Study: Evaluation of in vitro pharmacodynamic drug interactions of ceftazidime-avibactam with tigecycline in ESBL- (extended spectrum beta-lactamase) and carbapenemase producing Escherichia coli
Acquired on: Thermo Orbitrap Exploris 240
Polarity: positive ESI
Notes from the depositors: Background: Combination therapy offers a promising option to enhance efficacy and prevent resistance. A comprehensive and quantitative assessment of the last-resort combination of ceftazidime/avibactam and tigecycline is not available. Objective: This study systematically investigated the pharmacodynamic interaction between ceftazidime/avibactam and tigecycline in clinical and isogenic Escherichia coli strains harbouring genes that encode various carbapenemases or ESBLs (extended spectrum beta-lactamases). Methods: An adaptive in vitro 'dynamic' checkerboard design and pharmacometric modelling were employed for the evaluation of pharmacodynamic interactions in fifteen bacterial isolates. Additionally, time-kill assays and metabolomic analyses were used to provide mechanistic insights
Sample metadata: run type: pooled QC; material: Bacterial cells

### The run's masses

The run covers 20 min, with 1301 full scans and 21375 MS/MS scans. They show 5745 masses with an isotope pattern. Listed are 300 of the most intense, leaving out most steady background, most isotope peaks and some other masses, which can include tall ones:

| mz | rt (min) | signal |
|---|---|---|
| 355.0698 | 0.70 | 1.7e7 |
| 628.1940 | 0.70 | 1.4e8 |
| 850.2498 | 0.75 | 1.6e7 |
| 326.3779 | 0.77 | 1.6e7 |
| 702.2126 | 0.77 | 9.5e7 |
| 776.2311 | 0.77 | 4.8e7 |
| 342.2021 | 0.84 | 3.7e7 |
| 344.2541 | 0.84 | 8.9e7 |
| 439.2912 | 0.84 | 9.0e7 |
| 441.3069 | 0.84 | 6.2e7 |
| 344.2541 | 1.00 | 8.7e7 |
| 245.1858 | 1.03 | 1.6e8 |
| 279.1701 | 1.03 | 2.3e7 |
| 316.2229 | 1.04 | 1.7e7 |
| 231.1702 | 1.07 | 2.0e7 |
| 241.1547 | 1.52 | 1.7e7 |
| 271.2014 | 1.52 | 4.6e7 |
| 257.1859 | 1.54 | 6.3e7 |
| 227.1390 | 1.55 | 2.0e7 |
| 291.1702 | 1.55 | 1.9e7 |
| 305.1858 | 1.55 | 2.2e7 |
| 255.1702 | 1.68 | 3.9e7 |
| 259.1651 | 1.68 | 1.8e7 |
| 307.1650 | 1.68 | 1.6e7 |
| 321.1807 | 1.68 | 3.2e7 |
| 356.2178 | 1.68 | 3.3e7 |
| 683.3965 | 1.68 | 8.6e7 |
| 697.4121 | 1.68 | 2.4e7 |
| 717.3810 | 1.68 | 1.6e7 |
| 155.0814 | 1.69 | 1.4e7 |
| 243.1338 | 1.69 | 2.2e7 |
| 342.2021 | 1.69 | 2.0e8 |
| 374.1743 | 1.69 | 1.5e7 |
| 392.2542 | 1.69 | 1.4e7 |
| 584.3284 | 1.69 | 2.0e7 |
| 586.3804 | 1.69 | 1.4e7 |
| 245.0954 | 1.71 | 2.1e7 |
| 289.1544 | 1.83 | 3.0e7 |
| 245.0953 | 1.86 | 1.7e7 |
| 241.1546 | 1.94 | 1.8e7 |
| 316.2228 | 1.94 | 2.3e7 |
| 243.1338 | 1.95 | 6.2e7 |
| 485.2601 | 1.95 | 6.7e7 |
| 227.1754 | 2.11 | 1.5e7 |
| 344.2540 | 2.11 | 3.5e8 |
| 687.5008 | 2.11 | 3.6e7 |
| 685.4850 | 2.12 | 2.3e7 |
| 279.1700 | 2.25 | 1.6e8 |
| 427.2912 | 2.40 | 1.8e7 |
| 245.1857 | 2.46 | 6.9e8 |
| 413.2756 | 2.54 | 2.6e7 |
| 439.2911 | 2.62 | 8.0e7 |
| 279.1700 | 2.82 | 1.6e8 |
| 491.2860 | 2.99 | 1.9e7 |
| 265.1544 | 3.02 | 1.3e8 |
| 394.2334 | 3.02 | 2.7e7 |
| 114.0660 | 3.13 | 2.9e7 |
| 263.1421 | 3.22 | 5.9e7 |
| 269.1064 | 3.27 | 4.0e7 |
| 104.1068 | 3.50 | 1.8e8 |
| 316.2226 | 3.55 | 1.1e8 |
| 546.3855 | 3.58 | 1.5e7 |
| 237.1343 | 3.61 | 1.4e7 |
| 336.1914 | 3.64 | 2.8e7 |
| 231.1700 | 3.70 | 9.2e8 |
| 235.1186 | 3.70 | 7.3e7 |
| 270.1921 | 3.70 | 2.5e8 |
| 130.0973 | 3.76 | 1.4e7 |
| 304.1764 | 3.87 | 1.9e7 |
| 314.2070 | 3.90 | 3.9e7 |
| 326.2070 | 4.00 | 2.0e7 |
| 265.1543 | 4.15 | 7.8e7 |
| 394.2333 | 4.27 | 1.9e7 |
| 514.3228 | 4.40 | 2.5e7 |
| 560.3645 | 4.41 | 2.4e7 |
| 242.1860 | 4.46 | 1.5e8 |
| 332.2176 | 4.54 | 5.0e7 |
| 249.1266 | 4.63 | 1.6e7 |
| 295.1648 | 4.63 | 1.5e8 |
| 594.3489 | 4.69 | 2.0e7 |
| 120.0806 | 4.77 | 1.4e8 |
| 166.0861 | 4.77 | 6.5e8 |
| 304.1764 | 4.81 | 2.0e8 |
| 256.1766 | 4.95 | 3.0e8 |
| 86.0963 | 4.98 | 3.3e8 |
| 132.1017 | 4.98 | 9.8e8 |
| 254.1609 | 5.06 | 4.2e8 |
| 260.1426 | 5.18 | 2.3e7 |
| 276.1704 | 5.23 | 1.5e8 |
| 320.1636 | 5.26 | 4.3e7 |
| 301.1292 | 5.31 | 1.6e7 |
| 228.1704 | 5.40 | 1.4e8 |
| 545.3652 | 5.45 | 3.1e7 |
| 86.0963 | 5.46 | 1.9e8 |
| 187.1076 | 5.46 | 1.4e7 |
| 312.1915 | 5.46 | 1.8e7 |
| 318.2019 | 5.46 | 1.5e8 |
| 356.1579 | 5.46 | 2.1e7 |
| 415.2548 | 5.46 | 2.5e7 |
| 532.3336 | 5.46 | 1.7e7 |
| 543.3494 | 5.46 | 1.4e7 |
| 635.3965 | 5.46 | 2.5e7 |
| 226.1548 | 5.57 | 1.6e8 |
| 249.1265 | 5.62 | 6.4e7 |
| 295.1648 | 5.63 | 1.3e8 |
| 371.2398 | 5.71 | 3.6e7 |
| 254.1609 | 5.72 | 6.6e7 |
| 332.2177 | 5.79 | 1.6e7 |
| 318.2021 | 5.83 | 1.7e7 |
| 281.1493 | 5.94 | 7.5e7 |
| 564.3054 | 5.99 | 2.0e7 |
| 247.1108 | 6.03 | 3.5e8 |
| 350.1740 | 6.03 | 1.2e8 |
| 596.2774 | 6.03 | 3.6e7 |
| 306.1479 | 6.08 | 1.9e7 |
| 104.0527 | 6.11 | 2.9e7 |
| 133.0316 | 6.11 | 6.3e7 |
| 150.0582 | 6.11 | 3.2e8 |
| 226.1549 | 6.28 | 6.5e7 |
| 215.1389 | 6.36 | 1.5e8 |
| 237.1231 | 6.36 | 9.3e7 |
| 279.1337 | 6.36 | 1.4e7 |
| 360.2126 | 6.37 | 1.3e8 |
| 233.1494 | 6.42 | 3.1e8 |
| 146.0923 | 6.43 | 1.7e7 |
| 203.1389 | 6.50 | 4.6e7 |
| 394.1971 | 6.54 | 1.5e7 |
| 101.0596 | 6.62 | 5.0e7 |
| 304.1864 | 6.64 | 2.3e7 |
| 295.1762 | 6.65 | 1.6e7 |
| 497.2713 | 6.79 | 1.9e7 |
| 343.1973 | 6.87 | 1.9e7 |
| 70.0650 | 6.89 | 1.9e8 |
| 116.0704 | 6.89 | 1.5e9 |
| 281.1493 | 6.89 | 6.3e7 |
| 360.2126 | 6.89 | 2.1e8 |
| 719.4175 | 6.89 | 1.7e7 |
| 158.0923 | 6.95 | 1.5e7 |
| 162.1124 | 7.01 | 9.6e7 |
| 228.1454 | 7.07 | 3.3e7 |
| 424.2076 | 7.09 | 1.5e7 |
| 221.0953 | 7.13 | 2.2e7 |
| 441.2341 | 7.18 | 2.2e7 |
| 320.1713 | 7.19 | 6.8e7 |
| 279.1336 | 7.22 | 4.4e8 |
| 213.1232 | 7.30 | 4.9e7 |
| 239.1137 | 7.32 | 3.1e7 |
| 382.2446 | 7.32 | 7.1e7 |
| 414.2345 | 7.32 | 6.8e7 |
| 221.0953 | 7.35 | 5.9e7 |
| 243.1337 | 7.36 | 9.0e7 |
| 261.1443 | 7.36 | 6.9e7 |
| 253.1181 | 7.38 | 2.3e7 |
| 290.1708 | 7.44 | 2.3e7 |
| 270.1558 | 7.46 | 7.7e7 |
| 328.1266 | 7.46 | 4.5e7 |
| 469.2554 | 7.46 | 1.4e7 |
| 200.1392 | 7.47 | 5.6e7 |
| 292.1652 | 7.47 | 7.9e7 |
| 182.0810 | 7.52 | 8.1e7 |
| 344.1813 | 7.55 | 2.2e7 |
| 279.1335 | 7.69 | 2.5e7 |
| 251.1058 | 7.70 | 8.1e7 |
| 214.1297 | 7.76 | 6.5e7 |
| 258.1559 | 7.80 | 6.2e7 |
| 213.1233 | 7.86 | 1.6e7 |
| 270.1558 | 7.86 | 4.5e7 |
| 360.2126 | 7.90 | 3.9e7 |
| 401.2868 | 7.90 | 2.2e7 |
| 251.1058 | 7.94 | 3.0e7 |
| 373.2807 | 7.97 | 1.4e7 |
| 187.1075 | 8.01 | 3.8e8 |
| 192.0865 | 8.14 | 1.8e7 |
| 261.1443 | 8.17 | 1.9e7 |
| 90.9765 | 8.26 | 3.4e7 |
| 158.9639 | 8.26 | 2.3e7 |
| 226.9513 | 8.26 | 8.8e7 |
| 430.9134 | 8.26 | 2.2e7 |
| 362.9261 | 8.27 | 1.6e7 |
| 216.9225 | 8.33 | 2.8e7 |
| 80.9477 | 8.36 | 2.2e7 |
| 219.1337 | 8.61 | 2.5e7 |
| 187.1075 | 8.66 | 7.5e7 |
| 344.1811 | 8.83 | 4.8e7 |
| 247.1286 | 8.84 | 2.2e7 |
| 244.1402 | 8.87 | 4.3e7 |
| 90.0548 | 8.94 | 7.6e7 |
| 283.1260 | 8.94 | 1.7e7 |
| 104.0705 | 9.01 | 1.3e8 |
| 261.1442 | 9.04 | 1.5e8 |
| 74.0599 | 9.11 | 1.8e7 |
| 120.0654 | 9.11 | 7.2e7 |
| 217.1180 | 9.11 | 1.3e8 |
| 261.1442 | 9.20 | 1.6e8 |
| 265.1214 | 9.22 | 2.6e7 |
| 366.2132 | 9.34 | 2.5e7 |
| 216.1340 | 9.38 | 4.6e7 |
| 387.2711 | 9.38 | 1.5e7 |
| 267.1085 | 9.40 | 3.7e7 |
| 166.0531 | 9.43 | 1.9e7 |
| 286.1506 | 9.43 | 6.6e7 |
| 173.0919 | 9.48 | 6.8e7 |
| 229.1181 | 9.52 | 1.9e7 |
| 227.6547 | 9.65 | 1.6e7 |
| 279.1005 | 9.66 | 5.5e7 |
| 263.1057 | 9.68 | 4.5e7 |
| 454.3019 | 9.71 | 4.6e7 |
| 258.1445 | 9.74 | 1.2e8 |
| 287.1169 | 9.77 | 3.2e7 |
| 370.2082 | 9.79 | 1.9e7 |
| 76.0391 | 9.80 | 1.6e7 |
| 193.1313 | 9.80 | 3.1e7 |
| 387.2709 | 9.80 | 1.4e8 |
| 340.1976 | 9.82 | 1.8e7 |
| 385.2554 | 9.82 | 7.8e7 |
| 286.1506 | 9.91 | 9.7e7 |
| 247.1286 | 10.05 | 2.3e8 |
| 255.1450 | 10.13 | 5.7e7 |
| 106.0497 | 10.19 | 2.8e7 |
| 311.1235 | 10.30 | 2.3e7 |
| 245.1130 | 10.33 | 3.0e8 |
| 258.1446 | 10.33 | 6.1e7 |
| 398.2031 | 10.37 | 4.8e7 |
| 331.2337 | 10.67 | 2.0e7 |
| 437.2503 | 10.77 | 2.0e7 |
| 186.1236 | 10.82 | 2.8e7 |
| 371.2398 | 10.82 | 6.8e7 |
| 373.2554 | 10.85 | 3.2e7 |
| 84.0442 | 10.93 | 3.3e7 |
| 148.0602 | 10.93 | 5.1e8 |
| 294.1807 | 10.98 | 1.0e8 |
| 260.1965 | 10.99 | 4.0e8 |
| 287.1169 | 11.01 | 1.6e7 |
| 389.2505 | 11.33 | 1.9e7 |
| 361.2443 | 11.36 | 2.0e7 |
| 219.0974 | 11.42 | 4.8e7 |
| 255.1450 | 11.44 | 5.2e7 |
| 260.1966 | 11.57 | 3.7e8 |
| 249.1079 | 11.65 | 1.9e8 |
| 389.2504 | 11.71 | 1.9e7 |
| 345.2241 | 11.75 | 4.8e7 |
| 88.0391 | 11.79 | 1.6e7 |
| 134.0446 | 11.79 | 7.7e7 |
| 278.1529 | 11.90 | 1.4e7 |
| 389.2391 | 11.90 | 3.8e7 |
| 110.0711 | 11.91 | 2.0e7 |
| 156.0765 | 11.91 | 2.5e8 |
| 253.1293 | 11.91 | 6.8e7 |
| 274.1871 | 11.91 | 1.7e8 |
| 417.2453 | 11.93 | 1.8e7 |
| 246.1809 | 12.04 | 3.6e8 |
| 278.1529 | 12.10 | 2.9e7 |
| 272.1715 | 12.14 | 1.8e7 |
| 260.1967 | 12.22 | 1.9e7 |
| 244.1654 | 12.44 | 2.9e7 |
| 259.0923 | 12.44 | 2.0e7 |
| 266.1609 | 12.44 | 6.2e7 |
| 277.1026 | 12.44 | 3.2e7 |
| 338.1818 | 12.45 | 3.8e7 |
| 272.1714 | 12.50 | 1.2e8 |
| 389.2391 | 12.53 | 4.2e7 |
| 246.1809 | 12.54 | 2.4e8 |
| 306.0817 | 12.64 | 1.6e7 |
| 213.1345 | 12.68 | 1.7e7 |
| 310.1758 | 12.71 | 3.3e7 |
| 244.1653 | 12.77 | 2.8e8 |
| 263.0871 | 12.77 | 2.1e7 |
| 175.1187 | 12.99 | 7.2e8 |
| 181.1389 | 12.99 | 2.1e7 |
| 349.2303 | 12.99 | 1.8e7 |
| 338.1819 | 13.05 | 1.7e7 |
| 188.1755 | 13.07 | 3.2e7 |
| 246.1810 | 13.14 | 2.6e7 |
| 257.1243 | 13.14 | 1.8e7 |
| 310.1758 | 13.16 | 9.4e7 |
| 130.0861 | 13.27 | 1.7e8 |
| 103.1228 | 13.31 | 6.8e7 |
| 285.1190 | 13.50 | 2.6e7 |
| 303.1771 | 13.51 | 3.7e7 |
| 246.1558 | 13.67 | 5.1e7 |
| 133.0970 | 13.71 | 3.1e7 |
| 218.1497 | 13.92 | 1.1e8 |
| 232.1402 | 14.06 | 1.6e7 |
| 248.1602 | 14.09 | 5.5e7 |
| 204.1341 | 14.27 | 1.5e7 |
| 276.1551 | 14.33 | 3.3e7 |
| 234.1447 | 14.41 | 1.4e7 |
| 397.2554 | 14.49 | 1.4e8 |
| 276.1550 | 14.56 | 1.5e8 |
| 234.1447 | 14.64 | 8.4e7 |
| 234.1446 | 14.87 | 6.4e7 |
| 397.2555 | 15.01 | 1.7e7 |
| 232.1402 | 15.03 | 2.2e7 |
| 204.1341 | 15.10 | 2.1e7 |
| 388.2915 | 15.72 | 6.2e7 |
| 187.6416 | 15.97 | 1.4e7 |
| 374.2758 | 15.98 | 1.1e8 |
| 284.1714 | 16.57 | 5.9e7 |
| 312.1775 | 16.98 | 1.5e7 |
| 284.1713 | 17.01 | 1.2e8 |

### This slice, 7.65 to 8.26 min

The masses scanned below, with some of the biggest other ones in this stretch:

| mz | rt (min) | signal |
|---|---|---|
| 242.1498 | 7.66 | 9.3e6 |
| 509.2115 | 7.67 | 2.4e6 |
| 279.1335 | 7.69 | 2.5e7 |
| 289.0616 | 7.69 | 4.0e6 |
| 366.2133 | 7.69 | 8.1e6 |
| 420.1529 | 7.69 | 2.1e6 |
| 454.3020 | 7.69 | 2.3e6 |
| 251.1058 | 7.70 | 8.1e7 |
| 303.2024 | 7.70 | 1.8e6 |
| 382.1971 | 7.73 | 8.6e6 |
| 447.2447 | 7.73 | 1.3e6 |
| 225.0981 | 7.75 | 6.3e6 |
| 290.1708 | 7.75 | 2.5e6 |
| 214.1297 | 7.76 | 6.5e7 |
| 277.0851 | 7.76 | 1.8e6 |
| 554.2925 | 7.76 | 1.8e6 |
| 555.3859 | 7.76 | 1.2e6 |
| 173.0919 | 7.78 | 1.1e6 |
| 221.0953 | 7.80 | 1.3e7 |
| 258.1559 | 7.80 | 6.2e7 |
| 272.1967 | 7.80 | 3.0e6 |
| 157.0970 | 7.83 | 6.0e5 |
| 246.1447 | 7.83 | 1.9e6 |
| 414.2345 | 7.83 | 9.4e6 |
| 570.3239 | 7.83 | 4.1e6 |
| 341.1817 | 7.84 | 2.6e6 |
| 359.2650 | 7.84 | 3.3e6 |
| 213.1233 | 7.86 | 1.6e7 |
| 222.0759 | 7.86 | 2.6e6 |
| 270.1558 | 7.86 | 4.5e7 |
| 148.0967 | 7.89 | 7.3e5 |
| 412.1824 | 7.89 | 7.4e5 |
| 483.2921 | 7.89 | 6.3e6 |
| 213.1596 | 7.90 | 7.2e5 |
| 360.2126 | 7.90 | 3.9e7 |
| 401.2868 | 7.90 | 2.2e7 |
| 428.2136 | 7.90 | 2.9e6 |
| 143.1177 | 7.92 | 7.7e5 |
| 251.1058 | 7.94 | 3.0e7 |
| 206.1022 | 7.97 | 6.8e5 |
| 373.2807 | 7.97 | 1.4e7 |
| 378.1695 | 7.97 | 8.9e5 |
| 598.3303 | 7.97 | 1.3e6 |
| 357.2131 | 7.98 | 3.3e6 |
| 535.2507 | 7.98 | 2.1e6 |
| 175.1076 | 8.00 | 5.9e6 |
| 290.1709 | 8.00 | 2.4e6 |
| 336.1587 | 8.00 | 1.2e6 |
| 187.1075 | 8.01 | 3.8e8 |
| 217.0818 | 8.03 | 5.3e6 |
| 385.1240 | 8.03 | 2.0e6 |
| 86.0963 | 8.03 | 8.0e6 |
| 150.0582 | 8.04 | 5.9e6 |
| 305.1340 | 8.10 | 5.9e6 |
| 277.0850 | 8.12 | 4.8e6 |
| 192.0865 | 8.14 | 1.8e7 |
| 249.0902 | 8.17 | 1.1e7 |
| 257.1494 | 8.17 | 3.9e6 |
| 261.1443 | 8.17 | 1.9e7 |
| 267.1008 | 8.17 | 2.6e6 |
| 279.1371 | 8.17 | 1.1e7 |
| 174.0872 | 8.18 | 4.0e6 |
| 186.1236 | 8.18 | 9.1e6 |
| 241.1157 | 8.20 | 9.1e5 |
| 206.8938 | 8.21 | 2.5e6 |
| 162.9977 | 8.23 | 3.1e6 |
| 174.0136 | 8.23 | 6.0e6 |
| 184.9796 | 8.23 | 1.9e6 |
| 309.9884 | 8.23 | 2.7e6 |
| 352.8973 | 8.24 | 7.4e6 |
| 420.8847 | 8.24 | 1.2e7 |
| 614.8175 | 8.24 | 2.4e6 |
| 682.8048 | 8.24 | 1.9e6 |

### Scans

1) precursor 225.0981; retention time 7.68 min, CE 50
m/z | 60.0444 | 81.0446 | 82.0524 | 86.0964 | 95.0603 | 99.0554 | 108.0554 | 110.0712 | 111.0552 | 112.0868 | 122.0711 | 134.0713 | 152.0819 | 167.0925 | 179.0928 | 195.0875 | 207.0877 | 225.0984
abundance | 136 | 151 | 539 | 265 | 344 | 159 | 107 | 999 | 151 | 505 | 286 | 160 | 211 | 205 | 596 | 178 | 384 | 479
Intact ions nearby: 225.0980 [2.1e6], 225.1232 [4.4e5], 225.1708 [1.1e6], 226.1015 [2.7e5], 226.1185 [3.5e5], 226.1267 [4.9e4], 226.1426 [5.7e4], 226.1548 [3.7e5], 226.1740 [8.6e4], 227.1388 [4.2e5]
The ion is C9H13N4O3+. Estimated probability 0.99. Likely class: Carboxylic acids and derivatives.
Peaks: 60.0444: C2H6NO+ | 81.0446: C4H5N2+ | 95.0603: C5H7N2+ | 99.0554: C4H7N2O+ | 108.0554: C5H6N3+ | 110.0712: C5H8N3+ | 111.0552: C5H7N2O+ | 112.0868: C5H10N3+ | 122.0711: C6H8N3+ | 134.0713: C7H8N3+ loss of C2H5NO3 | 152.0819: C7H10N3O+ loss of C2H3NO2 | 167.0925: C7H11N4O+ loss of C2H2O2 | 179.0928: C8H11N4O+ loss of CH2O2 | 195.0875: C8H11N4O2+ loss of CH2O | 207.0877: C9H11N4O2+ loss of H2O | 225.0984: C9H13N4O3+ (precursor)

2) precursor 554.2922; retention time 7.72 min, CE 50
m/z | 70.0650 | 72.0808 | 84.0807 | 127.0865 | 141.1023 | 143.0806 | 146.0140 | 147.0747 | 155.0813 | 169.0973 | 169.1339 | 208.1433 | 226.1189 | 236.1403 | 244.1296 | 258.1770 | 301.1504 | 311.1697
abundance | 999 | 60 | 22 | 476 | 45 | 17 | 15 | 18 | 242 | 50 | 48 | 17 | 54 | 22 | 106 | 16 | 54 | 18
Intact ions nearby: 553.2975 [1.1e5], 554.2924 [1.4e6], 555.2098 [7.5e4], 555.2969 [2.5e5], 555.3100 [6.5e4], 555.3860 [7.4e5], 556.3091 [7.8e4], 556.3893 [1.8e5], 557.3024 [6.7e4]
Ion C24H40N7O8+, likely [M+H]+ of C24H39N7O8; structure open. Estimated probability 0.94. Likely class: Polypeptides.
Chance of each structure for C24H39N7O8 [M+H]+: CC(NC(=O)C1CCCN1C(=O)CNC(=O)C(NC(=O)C1CCCN1C(=O)CN)C(C)C)C(=O)NCC(=O)O (in silico) 0.13 | not listed 0.87
Peaks: 70.0650: C4H8N+ | 72.0808: C4H10N+ | 127.0865: C6H11N2O+ | 141.1023: C7H13N2O+ | 155.0813: C7H11N2O2+ | 169.0973: C8H13N2O2+ | 169.1339: C9H17N2O+ | 226.1189: C10H16N3O3+ | 301.1504: C12H21N4O5+

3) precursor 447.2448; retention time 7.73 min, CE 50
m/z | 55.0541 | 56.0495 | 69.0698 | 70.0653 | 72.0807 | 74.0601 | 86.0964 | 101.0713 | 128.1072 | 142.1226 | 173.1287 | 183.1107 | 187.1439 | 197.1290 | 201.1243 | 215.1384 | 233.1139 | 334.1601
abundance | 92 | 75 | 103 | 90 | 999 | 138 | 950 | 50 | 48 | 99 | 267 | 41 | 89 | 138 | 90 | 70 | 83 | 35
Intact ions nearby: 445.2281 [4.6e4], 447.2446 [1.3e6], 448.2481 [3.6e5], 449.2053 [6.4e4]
Ion C19H35N4O8+, likely [M+H]+ of C19H34N4O8; structure open. Estimated probability 1.00. Likely class: Polypeptides.
Chance of each structure for C19H34N4O8 [M+H]+: CCC(C)C(N)C(=O)NC(C(=O)NC(C(=O)NC(CC(=O)O)C(=O)O)C(C)C)C(C)O (in silico) 0.14 | not listed 0.86
Peaks: 55.0541: C4H7+ | 56.0495: C3H6N+ | 69.0698: C5H9+ | 70.0653: C4H8N+ | 72.0807: C4H10N+ | 74.0601: C3H8NO+ | 86.0964: C5H12N+ | 101.0713: C4H9N2O+ | 128.1072: C7H14NO+ | 142.1226: C8H16NO+ | 173.1287: C8H17N2O2+ | 187.1439: C9H19N2O2+ | 197.1290: C10H17N2O2+ | 215.1384: C10H19N2O3+ | 233.1139: C9H17N2O5+

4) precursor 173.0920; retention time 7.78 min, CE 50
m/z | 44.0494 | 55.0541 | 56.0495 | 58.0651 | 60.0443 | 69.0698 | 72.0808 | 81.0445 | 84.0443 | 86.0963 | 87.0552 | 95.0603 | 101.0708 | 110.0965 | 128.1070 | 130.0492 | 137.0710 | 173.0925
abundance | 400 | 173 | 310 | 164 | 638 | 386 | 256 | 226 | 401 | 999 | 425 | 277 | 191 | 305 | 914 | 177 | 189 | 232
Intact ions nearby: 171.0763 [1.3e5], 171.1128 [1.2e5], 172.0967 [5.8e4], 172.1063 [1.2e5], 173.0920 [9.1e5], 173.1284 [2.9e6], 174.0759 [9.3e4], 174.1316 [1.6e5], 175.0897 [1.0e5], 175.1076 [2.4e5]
The ion is C7H13N2O3+. Estimated probability 0.98.
Peaks: 44.0494: C2H6N+ | 55.0541: C4H7+ | 56.0495: C3H6N+ | 58.0651: C3H8N+ | 60.0443: C2H6NO+ | 69.0698: C5H9+ | 72.0808: C4H10N+ | 81.0445: C4H5N2+ loss of C3H8O3 | 84.0443: C4H6NO+ loss of C3H7NO2 | 86.0963: C5H12N+ loss of C2HNO3 | 87.0552: C3H7N2O+ loss of C4H6O2 | 95.0603: C5H7N2+ loss of C2H6O3 | 101.0708: C4H9N2O+ loss of C3H4O2 | 130.0492: C5H8NO3+ loss of C2H5N | 137.0710: C7H9N2O+ loss of 2 H2O | 173.0925: C7H13N2O3+ (precursor)

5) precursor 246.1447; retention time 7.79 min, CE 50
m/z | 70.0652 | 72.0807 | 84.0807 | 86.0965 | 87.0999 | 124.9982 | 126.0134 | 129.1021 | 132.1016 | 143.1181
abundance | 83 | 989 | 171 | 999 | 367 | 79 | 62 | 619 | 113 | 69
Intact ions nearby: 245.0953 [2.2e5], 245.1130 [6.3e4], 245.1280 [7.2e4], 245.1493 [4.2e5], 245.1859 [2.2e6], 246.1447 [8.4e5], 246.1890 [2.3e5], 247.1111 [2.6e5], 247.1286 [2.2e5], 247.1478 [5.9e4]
Ion C10H20N3O4+, likely [M+H]+ of C10H19N3O4; structure open. Estimated probability 0.99. Likely class: Carboxylic acids and derivatives.
Peaks: 70.0652: C4H8N+ | 72.0807: C4H10N+ | 84.0807: C5H10N+ | 86.0965: C5H12N+ | 124.9982: C4HN2O3+ | 129.1021: C6H13N2O+ | 132.1016: C6H14NO2+ | 143.1181: C7H15N2O+

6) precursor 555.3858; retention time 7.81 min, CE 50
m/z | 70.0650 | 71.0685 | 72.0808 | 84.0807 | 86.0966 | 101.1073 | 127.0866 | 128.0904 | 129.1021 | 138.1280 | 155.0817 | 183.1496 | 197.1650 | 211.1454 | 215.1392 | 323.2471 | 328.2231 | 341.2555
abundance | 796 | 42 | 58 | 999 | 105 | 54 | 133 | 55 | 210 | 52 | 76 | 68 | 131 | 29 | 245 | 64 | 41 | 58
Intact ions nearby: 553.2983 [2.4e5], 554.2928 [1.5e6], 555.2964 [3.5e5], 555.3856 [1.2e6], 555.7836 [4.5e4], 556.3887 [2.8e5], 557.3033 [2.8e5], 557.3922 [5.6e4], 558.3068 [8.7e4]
Ion C27H51N6O6+, likely [M+H]+ of C27H50N6O6; structure open. Estimated probability 0.98. Likely class: Polypeptides.
Peaks: 70.0650: C4H8N+ | 72.0808: C4H10N+ | 84.0807: C5H10N+ | 86.0966: C5H12N+ | 101.1073: C5H13N2+ | 127.0866: C6H11N2O+ | 129.1021: C6H13N2O+ | 138.1280: C9H16N+ | 155.0817: C7H11N2O2+ | 183.1496: C10H19N2O+ | 197.1650: C11H21N2O+ | 215.1392: C10H19N2O3+ | 328.2231: C16H30N3O4+

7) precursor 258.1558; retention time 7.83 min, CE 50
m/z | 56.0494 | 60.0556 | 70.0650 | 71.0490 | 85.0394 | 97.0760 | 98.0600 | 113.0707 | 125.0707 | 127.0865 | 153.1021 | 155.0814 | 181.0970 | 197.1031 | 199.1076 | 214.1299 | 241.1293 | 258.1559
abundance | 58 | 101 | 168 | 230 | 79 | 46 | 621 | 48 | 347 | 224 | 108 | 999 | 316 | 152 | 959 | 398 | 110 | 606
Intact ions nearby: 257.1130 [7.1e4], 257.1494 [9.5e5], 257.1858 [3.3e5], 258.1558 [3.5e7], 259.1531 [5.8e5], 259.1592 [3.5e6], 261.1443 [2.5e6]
Ion C10H20N5O3+, likely [M+H]+ of C10H19N5O3; structure open. Estimated probability 0.98.
Chance of each structure for C10H19N5O3 [M+H]+: CC(O)C1NC(=O)C(CCCNC(=N)N)NC1=O (in silico) 0.22 | not listed 0.78
Peaks: 56.0494: C3H6N+ | 70.0650: C4H8N+ | 71.0490: C4H7O+ | 85.0394: C3H5N2O+ | 97.0760: C5H9N2+ | 98.0600: C5H8NO+ | 113.0707: C5H9N2O+ | 125.0707: C6H9N2O+ | 127.0865: C6H11N2O+ | 153.1021: C8H13N2O+ | 155.0814: C7H11N2O2+ | 181.0970: C9H13N2O2+ loss of CH7N3O | 197.1031: C8H13N4O2+ loss of C2H7NO | 199.1076: C9H15N2O3+ loss of CH5N3 | 214.1299: C8H16N5O2+ loss of C2H4O | 241.1293: C10H17N4O3+ loss of NH3 | 258.1559: C10H20N5O3+ (precursor)

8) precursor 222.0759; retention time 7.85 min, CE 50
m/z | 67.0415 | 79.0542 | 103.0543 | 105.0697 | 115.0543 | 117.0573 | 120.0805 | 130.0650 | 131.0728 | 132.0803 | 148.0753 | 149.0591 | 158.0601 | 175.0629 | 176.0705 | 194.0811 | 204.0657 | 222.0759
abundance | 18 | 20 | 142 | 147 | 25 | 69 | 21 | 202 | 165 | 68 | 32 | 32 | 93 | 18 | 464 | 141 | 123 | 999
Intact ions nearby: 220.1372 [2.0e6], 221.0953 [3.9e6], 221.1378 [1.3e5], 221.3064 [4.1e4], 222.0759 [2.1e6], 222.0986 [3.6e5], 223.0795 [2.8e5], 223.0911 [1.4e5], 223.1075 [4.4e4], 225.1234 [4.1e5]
Ion C11H12NO4+, likely [M+H]+ of C11H11NO4; structure open. Estimated probability 0.99.
Peaks: 79.0542: C6H7+ | 103.0543: C8H7+ | 105.0697: C8H9+ | 115.0543: C9H7+ | 117.0573: C8H7N+• | 120.0805: C8H10N+ | 130.0650: C9H8N+ loss of C2H4O4 | 131.0728: C9H9N+• | 132.0803: C9H10N+ loss of C2H2O4 | 148.0753: C9H10NO+ loss of C2H2O3 | 149.0591: C9H9O2+ loss of C2H3NO2 | 158.0601: C10H8NO+ loss of CH2O2 + H2O | 176.0705: C10H10NO2+ loss of CH2O2 | 194.0811: C10H12NO3+ loss of CO | 204.0657: C11H10NO3+ loss of H2O | 222.0759: C11H12NO4+ (precursor)

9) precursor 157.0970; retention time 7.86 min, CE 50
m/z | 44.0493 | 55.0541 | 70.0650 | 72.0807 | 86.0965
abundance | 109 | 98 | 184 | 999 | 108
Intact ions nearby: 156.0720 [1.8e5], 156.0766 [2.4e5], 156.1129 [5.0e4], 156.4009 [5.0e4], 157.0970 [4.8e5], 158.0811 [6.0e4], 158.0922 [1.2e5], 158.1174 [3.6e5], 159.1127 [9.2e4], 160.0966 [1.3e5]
Ion C7H13N2O2+, likely [M+H]+ of C7H12N2O2; structure open. Estimated probability 0.91.
Peaks: 44.0493: C2H6N+ | 55.0541: C4H7+ | 70.0650: C4H8N+ loss of C3H5NO2 | 72.0807: C4H10N+ loss of C3H3NO2 | 86.0965: C5H12N+ loss of C2HNO2

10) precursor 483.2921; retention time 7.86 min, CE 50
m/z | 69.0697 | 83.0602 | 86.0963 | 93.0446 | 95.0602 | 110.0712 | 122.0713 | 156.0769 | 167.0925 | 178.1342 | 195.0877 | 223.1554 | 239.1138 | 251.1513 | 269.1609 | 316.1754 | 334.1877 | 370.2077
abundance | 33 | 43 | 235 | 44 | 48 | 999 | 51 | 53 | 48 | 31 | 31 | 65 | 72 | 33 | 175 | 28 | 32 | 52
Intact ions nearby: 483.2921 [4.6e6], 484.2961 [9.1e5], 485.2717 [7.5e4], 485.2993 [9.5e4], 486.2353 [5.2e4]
Ion C22H39N6O6+, likely [M+H]+ of C22H38N6O6; structure open. Estimated probability 1.00. Likely class: Polypeptides.
Peaks: 83.0602: C4H7N2+ | 86.0963: C5H12N+ | 93.0446: C5H5N2+ | 95.0602: C5H7N2+ | 110.0712: C5H8N3+ | 122.0713: C6H8N3+ | 156.0769: C6H10N3O2+ | 167.0925: C7H11N4O+ | 223.1554: C11H19N4O+ | 239.1138: C10H15N4O3+ | 269.1609: C12H21N4O3+ | 370.2077: C16H28N5O5+

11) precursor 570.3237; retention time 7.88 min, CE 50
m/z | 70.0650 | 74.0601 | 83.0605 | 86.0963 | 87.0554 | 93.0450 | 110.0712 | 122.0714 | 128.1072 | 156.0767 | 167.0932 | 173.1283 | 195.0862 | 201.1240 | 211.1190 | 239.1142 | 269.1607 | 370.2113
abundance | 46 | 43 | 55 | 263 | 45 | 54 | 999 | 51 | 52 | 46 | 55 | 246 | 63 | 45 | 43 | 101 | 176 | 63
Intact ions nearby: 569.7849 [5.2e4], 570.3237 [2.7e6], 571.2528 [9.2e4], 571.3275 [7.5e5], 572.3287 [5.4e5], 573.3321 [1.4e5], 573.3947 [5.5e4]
Ion C25H44N7O8+, likely [M+H]+ of C25H43N7O8; structure open. Estimated probability 1.00. Likely class: Carboxylic acids and derivatives.
Peaks: 70.0650: C4H8N+ | 74.0601: C3H8NO+ | 83.0605: C4H7N2+ | 86.0963: C5H12N+ | 87.0554: C3H7N2O+ | 93.0450: C5H5N2+ | 110.0712: C5H8N3+ | 122.0714: C6H8N3+ | 128.1072: C7H14NO+ | 156.0767: C6H10N3O2+ | 167.0932: C7H11N4O+ | 173.1283: C8H17N2O2+ | 195.0862: C7H15O6+ | 201.1240: C9H17N2O3+ | 211.1190: C9H15N4O2+ | 239.1142: C10H15N4O3+ | 269.1607: C12H21N4O3+

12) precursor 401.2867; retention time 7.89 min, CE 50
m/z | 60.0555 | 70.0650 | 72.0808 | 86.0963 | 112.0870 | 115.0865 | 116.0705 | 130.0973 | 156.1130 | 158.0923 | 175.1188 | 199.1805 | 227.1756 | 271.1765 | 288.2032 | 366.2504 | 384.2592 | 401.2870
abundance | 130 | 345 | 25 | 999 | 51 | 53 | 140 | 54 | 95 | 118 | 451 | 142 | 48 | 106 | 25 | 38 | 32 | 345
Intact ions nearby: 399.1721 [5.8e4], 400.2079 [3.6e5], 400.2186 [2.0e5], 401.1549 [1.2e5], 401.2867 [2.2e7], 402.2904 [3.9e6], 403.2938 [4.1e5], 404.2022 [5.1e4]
isoleucylleucylarginine, CCC(C)C(N)C(=O)NC(CC(C)C)C(=O)NC(CCCN=C(N)N)C(=O)O or a close isomer (C18H36N6O4, [M+H]+). Estimated probability 0.98. Likely class: Polypeptides.
Peaks: 70.0650: C4H8N+ | 86.0963: C5H12N+ | 112.0870: C5H10N3+ | 115.0865: C5H11N2O+ | 116.0705: C5H10NO2+ | 130.0973: C5H12N3O+ | 156.1130: C7H14N3O+ | 158.0923: C6H12N3O2+ | 175.1188: C6H15N4O2+ | 199.1805: C11H23N2O+ | 227.1756: C12H23N2O2+ | 271.1765: C12H23N4O3+ | 401.2870: C18H37N6O4+ (precursor)

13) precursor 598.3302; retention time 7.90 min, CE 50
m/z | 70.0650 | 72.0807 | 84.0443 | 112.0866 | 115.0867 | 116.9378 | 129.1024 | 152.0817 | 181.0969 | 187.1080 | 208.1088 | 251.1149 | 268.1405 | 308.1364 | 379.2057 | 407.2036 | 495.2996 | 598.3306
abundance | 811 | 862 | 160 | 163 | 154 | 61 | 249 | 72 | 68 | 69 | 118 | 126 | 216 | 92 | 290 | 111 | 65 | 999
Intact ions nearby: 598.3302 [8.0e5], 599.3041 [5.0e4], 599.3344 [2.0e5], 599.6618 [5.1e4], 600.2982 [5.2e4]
Ion C25H44N9O8+, likely [M+H]+ of C25H43N9O8; structure open. Estimated probability 0.97. Likely class: Polypeptides.
Chance of each structure for C25H43N9O8 [M+H]+: CC(C)C(NC(=O)CNC(=O)C(CCCNC(=N)N)NC(=O)C1CCC(=O)N1)C(=O)NC(C(=O)NCC(=O)O)C(C)C (in silico) 0.22 | not listed 0.78
Peaks: 70.0650: C4H8N+ | 72.0807: C4H10N+ | 84.0443: C4H6NO+ | 112.0866: C5H10N3+ | 115.0867: C5H11N2O+ | 129.1024: C6H13N2O+ | 152.0817: C7H10N3O+ | 181.0969: C9H13N2O2+ | 187.1080: C8H15N2O3+ | 251.1149: C13H17NO4+• | 268.1405: C11H18N5O3+ | 308.1364: C14H14N9+ | 407.2036: C18H27N6O5+ | 598.3306: C25H44N9O8+ (precursor)

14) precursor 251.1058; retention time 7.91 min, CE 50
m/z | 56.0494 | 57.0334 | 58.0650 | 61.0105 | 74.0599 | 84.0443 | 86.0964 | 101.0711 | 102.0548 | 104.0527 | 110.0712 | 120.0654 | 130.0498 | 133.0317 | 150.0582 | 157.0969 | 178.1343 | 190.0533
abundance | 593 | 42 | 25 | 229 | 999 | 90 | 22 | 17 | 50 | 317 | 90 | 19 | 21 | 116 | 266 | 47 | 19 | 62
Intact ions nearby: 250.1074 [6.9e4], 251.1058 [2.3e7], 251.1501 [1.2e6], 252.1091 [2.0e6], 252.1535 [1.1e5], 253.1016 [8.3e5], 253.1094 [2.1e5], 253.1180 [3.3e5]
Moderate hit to Thr-Met, CSCCC(NC(=O)C(N)C(C)O)C(=O)O; C9H18N2O4S as [M+H]+. The formula is firmer than the structure. Class: Carboxylic acids and derivatives.
Peaks: 56.0494: C3H6N+ | 57.0334: C3H5O+ | 58.0650: C3H8N+ | 61.0105: C2H5S+ | 74.0599: C3H8NO+ | 84.0443: C4H6NO+ | 86.0964: C5H12N+ | 101.0711: C4H9N2O+ | 102.0548: C4H8NO2+ | 104.0527: C4H10NS+ | 130.0498: C5H8NO3+ | 133.0317: C5H9O2S+ | 150.0582: C5H12NO2S+ | 157.0969: C7H13N2O2+ loss of C2H6O2S | 190.0533: C7H12NO3S+ loss of C2H7NO

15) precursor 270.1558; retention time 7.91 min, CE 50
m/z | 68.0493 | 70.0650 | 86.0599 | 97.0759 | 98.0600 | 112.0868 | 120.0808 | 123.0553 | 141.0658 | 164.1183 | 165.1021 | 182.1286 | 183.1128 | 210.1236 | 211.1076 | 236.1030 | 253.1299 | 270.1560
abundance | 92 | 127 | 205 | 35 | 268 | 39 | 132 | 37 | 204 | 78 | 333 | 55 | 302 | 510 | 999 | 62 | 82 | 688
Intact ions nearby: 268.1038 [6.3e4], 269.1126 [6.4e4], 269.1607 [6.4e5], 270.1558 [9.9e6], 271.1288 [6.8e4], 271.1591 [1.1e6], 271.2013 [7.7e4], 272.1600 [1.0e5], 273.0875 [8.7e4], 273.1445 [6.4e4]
Ion C11H20N5O3+, likely [M+H]+ of C11H19N5O3; structure open. Estimated probability 0.99. Likely class: Carboxylic acids and derivatives.
Chance of each structure for C11H19N5O3 [M+H]+: N=C(N)NCCCC1NC(=O)C2CC(O)CN2C1=O (in silico) 0.20 | not listed 0.80
Peaks: 68.0493: C4H6N+ | 70.0650: C4H8N+ | 86.0599: C4H8NO+ | 98.0600: C5H8NO+ | 120.0808: C8H10N+ | 141.0658: C6H9N2O2+ | 164.1183: C9H14N3+ | 165.1021: C9H13N2O+ | 182.1286: C9H16N3O+ loss of C2H4N2O2 | 183.1128: C9H15N2O2+ loss of C2H5N3O | 210.1236: C10H16N3O2+ loss of CH4N2O | 211.1076: C10H15N2O3+ loss of CH5N3 | 253.1299: C11H17N4O3+ loss of NH3 | 270.1560: C11H20N5O3+ (precursor)

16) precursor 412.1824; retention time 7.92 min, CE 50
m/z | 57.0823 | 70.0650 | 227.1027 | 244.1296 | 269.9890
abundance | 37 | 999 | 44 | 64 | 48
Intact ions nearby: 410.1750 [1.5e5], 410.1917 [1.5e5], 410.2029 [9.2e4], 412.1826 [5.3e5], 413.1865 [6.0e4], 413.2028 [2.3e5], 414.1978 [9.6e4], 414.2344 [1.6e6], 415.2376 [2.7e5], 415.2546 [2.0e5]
Ion C17H26N5O7+, likely [M+H]+ of C17H25N5O7; structure open. Estimated probability 0.94. Likely class: Polypeptides.
Chance of each structure for C17H25N5O7 [M+H]+: CC(NC(=O)C1CCCN1C(=O)CNC(=O)C1CCC(=O)N1)C(=O)NCC(=O)O (in silico) 0.22 | not listed 0.78
Peaks: 70.0650: C4H8N+ | 227.1027: C10H15N2O4+ | 244.1296: C10H18N3O4+

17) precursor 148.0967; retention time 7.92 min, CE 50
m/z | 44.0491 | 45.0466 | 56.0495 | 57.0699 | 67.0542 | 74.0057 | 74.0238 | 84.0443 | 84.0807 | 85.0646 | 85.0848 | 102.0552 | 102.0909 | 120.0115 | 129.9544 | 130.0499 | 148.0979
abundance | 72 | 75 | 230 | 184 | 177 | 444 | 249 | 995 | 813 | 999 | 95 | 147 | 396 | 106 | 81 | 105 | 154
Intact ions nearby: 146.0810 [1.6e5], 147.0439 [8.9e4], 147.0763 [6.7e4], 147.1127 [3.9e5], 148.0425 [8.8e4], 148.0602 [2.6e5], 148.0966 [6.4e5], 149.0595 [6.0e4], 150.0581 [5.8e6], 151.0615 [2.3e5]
The ion is C6H14NO3+. Estimated probability 1.00. Likely class: Carboxylic acids and derivatives.
Peaks: 44.0491: C2H6N+ | 56.0495: C3H6N+ loss of C3H8O3 | 57.0699: C4H9+ loss of C2H5NO3 | 67.0542: C5H7+ | 74.0238: C2H4NO2+ loss of C4H10O | 84.0443: C4H6NO+ | 84.0807: C5H10N+ loss of CH2O2 + H2O | 85.0646: C5H9O+ loss of CH5NO2 | 102.0552: C4H8NO2+ loss of C2H6O | 102.0909: C5H12NO+ loss of CH2O2 | 148.0979: C6H14NO3+ (precursor)

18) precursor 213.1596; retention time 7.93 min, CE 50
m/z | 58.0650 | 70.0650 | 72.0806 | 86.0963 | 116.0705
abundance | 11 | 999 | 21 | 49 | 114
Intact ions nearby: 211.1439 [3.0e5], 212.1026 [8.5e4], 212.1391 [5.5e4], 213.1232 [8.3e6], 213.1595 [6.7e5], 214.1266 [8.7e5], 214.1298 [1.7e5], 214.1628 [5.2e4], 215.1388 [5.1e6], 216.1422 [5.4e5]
The ion is C11H21N2O2+. Estimated probability 0.99.
Peaks: 70.0650: C4H8N+ | 86.0963: C5H12N+ | 116.0705: C5H10NO2+ loss of C6H11N

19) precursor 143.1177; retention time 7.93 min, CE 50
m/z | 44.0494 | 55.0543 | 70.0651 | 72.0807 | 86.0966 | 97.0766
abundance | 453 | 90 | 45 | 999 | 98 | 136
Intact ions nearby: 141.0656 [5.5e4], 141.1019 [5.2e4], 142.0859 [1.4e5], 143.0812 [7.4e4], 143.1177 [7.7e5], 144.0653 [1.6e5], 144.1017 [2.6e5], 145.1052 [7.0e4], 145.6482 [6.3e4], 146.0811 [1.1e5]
The ion is C7H15N2O+. May be an in-source fragment. Estimated probability 1.00.
Peaks: 44.0494: C2H6N+ loss of C5H9NO | 55.0543: C4H7+ loss of C3H8N2O | 70.0651: C4H8N+ loss of C3H7NO | 72.0807: C4H10N+ loss of C3H5NO | 86.0966: C5H12N+ loss of C2H3NO | 97.0766: C5H9N2+ loss of C2H6O

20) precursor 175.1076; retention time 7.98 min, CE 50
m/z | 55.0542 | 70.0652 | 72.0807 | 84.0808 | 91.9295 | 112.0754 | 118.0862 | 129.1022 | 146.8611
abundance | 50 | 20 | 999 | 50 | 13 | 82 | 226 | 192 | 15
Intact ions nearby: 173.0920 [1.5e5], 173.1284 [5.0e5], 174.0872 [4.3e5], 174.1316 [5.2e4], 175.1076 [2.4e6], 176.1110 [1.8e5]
The ion is C7H15N2O3+. Estimated probability 1.00. Likely class: Carboxylic acids and derivatives.
Peaks: 55.0542: C4H7+ | 72.0807: C4H10N+ | 84.0808: C5H10N+ loss of C2H5NO3 | 112.0754: C6H10NO+ loss of CH5NO2 | 118.0862: C5H12NO2+ loss of C2H3NO | 129.1022: C6H13N2O+ loss of CH2O2

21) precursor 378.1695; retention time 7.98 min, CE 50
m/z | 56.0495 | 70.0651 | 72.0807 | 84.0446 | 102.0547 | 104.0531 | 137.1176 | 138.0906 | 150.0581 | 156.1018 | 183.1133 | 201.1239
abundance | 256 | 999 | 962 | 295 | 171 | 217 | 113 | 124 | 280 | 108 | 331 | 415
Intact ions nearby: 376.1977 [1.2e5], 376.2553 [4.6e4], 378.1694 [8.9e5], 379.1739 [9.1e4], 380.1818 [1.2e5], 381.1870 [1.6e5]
Ion C15H28N3O6S+, likely [M+H]+ of C15H27N3O6S; structure open. Estimated probability 1.00.
Chance of each structure for C15H27N3O6S [M+H]+: Glu-Val-Met, CSCCC(NC(=O)C(NC(=O)C(N)CCC(=O)O)C(C)C)C(=O)O 0.54 | not listed 0.46
Peaks: 56.0495: C3H6N+ | 70.0651: C4H8N+ | 72.0807: C4H10N+ | 84.0446: C4H6NO+ | 102.0547: C4H8NO2+ | 104.0531: C4H10NS+ | 138.0906: C8H12NO+ | 150.0581: C5H12NO2S+ | 156.1018: C8H14NO2+ | 183.1133: C9H15N2O2+ | 201.1239: C9H17N2O3+

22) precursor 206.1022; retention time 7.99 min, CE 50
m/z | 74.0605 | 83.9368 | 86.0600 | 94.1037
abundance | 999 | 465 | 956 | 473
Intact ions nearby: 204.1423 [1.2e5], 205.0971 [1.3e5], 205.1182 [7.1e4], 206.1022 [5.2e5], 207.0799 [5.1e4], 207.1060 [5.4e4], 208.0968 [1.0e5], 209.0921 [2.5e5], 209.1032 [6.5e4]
The ion is C8H16NO5+. Estimated probability 0.91.
Chance of each structure for C8H15NO5 [M+H]+: CNC1C2OCC(CO)(O2)C(O)C1O 0.06 | CC(=O)N(C)C1C(O)COC(O)C1O (in silico) 0.04 | not listed 0.90
Peaks: 74.0605: C3H8NO+ | 86.0600: C4H8NO+

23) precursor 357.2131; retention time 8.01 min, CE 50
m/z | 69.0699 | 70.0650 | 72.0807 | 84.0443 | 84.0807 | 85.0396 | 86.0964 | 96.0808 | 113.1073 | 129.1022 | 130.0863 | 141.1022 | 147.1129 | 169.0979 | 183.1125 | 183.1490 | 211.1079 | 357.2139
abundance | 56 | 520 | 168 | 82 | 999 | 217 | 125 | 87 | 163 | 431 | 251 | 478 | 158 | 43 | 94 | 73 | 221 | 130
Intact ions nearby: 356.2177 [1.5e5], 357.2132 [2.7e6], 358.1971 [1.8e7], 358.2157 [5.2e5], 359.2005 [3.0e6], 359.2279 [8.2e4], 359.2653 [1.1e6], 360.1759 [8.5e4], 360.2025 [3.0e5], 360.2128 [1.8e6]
Ion C16H29N4O5+, likely [M+H]+ of C16H28N4O5; structure open. Estimated probability 0.73.
Chance of each structure for C16H28N4O5 [M+H]+: PyroGlu-Val-Lys, CC(C)C(NC(=O)C1CCC(=O)N1)C(=O)NC(CCCCN)C(=O)O 0.26 | not listed 0.74
Peaks: 69.0699: C5H9+ | 70.0650: C4H8N+ | 72.0807: C4H10N+ | 84.0443: C4H6NO+ | 84.0807: C5H10N+ | 85.0396: C3H5N2O+ | 86.0964: C5H12N+ | 96.0808: C6H10N+ | 113.1073: C6H13N2+ | 129.1022: C6H13N2O+ | 130.0863: C6H12NO2+ | 141.1022: C7H13N2O+ | 147.1129: C6H15N2O2+ | 169.0979: C8H13N2O2+ | 183.1125: C9H15N2O2+ | 183.1490: C10H19N2O+ | 211.1079: C10H15N2O3+ | 357.2139: C16H29N4O5+ (precursor)

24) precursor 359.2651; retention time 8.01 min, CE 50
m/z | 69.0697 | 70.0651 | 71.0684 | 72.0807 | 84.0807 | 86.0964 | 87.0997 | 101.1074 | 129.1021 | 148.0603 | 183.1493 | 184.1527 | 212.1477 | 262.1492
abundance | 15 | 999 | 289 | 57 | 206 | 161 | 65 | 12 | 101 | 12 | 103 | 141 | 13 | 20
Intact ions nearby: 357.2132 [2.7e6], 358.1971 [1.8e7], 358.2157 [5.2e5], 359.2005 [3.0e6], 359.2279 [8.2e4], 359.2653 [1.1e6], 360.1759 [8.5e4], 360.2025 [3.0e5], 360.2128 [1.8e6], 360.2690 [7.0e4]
Ion C17H35N4O4+, likely [M+H]+ of C17H34N4O4; structure open. Estimated probability 0.99.
Peaks: 70.0651: C4H8N+ | 72.0807: C4H10N+ | 84.0807: C5H10N+ | 86.0964: C5H12N+ | 129.1021: C6H13N2O+ | 183.1493: C10H19N2O+

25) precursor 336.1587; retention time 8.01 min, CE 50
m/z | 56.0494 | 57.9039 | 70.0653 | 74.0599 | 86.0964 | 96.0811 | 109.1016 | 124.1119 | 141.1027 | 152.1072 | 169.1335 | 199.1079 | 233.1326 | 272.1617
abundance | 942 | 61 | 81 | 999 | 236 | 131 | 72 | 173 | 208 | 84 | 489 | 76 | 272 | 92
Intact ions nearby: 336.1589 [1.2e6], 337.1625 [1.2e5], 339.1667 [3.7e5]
Ion C13H26N3O5S+, likely [M+H]+ of C13H25N3O5S; structure open. Estimated probability 0.99. Likely class: Polypeptides.
Peaks: 56.0494: C3H6N+ | 70.0653: C4H8N+ | 74.0599: C3H8NO+ | 86.0964: C5H12N+ | 96.0811: C6H10N+ | 109.1016: C8H13+ | 124.1119: C8H14N+ | 141.1027: C7H13N2O+ | 152.1072: C9H14NO+ | 169.1335: C9H17N2O+ | 199.1079: C9H15N2O3+ | 233.1326: C10H21N2O2S+

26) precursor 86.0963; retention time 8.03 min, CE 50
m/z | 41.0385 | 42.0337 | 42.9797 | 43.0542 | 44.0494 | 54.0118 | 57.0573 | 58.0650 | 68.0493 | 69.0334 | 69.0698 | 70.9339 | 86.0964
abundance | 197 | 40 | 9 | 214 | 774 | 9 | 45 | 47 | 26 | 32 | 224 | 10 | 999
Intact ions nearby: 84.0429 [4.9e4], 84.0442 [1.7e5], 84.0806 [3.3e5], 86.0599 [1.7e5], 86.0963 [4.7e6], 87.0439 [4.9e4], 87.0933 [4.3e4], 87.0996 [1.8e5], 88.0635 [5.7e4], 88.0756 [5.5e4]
The ion is C5H12N+. May be an in-source fragment. Estimated probability 1.00.
Peaks: 41.0385: C3H5+ loss of C2H7N | 42.0337: C2H4N+ loss of C3H8 | 43.0542: C3H7+ loss of C2H5N | 44.0494: C2H6N+ loss of C3H6 | 58.0650: C3H8N+ loss of C2H4 | 69.0698: C5H9+ loss of NH3 | 86.0964: C5H12N+ (precursor)

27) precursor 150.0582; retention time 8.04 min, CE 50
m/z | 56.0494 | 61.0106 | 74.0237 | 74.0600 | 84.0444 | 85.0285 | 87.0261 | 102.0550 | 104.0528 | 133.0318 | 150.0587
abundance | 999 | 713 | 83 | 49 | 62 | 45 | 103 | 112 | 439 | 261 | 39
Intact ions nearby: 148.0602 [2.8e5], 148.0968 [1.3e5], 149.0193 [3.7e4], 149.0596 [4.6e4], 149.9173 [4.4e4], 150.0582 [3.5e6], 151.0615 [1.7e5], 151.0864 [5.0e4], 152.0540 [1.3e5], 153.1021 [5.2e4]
Methionine, C5H11NO2S, [M+H]+, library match (level 2). SMILES CSCCC(N)C(=O)O. Class: Organic acids and derivatives / Carboxylic acids and derivatives.
Peaks: 56.0494: C3H6N+ loss of C2H6O2S | 61.0106: C2H5S+ loss of C3H7NO2 | 74.0237: C2H4NO2+ loss of C3H8S | 74.0600: C3H8NO+ loss of C2H4OS | 84.0444: C4H6NO+ | 85.0285: C4H5O2+ | 87.0261: C4H7S+ loss of CH5NO2 | 102.0550: C4H8NO2+ loss of CH4S | 104.0528: C4H10NS+ loss of CH2O2 | 133.0318: C5H9O2S+ loss of NH3 | 150.0587: C5H12NO2S+ (precursor)

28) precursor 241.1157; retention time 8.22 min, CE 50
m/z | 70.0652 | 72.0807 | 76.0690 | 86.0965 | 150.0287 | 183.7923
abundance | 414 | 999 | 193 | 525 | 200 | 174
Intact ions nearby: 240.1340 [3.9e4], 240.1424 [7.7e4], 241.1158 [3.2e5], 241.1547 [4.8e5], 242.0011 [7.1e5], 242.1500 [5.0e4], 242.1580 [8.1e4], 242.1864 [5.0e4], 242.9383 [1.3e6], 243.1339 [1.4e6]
The ion is C9H18N2NaO4+. Another ion of the same compound would help confirm this. Estimated probability 0.93.
Peaks: 70.0652: C4H8N+ | 72.0807: C4H10N+ | 86.0965: C5H12N+

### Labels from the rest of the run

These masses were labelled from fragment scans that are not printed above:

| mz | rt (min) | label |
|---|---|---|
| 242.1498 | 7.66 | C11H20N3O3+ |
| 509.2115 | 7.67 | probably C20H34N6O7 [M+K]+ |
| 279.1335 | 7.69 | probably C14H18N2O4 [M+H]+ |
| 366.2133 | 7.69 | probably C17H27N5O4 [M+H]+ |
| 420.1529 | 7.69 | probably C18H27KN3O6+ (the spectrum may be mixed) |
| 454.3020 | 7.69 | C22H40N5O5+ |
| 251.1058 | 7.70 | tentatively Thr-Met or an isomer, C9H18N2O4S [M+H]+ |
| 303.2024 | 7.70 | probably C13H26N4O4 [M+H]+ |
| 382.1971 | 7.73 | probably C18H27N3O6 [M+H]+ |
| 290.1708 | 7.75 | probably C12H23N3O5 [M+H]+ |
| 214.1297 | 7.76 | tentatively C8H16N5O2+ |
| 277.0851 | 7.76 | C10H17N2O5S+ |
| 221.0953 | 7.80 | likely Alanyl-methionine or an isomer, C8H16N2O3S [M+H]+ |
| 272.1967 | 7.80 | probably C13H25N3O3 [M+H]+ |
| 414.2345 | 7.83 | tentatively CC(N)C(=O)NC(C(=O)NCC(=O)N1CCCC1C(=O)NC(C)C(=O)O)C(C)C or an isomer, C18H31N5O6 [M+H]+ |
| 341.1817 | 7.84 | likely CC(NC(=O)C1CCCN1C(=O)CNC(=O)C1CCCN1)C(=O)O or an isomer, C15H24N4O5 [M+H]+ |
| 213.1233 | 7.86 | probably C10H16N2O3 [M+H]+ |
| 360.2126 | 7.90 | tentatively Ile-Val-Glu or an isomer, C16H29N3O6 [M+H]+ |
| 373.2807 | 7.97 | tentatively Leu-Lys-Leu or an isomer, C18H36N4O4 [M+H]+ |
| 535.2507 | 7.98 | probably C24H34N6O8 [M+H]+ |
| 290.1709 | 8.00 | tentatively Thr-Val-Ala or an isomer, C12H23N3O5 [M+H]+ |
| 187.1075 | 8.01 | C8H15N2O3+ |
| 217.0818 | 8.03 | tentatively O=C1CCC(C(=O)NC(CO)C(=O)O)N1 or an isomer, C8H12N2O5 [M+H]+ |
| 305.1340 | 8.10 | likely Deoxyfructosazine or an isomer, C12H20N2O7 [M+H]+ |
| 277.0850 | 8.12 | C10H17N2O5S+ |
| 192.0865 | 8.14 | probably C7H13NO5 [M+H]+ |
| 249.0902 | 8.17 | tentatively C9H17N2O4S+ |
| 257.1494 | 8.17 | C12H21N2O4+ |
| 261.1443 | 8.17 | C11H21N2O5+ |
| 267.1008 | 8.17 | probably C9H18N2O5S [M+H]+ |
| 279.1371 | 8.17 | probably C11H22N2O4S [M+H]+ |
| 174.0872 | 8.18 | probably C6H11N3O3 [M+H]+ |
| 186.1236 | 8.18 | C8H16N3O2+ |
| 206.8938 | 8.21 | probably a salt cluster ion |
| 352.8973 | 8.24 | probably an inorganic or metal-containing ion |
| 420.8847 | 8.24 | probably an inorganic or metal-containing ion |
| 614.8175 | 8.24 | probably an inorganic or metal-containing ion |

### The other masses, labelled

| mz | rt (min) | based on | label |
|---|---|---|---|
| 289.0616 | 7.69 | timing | probably [M+K]+ of the molecule that gives 251.1058 (tentatively Thr-Met or an isomer) |
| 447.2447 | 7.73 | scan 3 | probably C19H34N4O8 [M+H]+ |
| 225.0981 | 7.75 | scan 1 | C9H13N4O3+ |
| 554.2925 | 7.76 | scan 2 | probably C24H39N7O8 [M+H]+ |
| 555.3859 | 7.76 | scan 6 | probably C27H50N6O6 [M+H]+ |
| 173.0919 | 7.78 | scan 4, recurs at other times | C7H13N2O3+ (perhaps background, or a peak's tail) |
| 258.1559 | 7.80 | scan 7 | probably C10H19N5O3 [M+H]+ |
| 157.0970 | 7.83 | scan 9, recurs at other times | probably C7H12N2O2 [M+H]+ (perhaps background, or a peak's tail) |
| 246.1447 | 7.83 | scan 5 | probably C10H19N3O4 [M+H]+ |
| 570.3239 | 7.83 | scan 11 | probably C25H43N7O8 [M+H]+ |
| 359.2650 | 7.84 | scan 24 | probably C17H34N4O4 [M+H]+ |
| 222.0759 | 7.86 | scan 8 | probably C11H11NO4 [M+H]+ |
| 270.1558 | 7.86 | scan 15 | probably C11H19N5O3 [M+H]+ |
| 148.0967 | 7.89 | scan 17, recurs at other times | C6H14NO3+ (perhaps background, or a peak's tail) |
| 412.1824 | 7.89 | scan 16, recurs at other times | probably C17H25N5O7 [M+H]+ (perhaps background, or a peak's tail) |
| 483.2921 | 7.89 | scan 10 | probably C22H38N6O6 [M+H]+ |
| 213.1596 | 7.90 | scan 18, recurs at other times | C11H21N2O2+ (perhaps background, or a peak's tail) |
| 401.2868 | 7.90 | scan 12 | isoleucylleucylarginine or an isomer, C18H36N6O4 [M+H]+ |
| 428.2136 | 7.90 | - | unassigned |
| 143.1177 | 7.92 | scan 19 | C7H15N2O+ |
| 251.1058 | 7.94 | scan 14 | tentatively Thr-Met or an isomer, C9H18N2O4S [M+H]+ |
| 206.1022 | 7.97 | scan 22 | C8H16NO5+ |
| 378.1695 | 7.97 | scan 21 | probably C15H27N3O6S [M+H]+ |
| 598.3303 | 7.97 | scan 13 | probably C25H43N9O8 [M+H]+ |
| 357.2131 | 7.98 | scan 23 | probably C16H28N4O5 [M+H]+ |
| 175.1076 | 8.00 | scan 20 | C7H15N2O3+ |
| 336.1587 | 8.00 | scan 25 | probably C13H25N3O5S [M+H]+ |
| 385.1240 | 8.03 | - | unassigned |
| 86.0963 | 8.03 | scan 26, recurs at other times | C5H12N+ (perhaps background, or a peak's tail) |
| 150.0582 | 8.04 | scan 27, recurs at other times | putatively Methionine, C5H11NO2S [M+H]+ (perhaps background, or a peak's tail) |
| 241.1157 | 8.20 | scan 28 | probably C9H18N2NaO4+ |
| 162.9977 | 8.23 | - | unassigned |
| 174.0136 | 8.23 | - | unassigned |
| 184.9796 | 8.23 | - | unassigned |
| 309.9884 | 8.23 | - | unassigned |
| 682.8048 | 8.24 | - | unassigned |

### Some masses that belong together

- At 7.70 min, 2 masses probably come from one molecule, tentatively Thr-Met or an isomer (C9H18N2O4S): 251.1058 [M+H]+ and 289.0616 [M+K]+.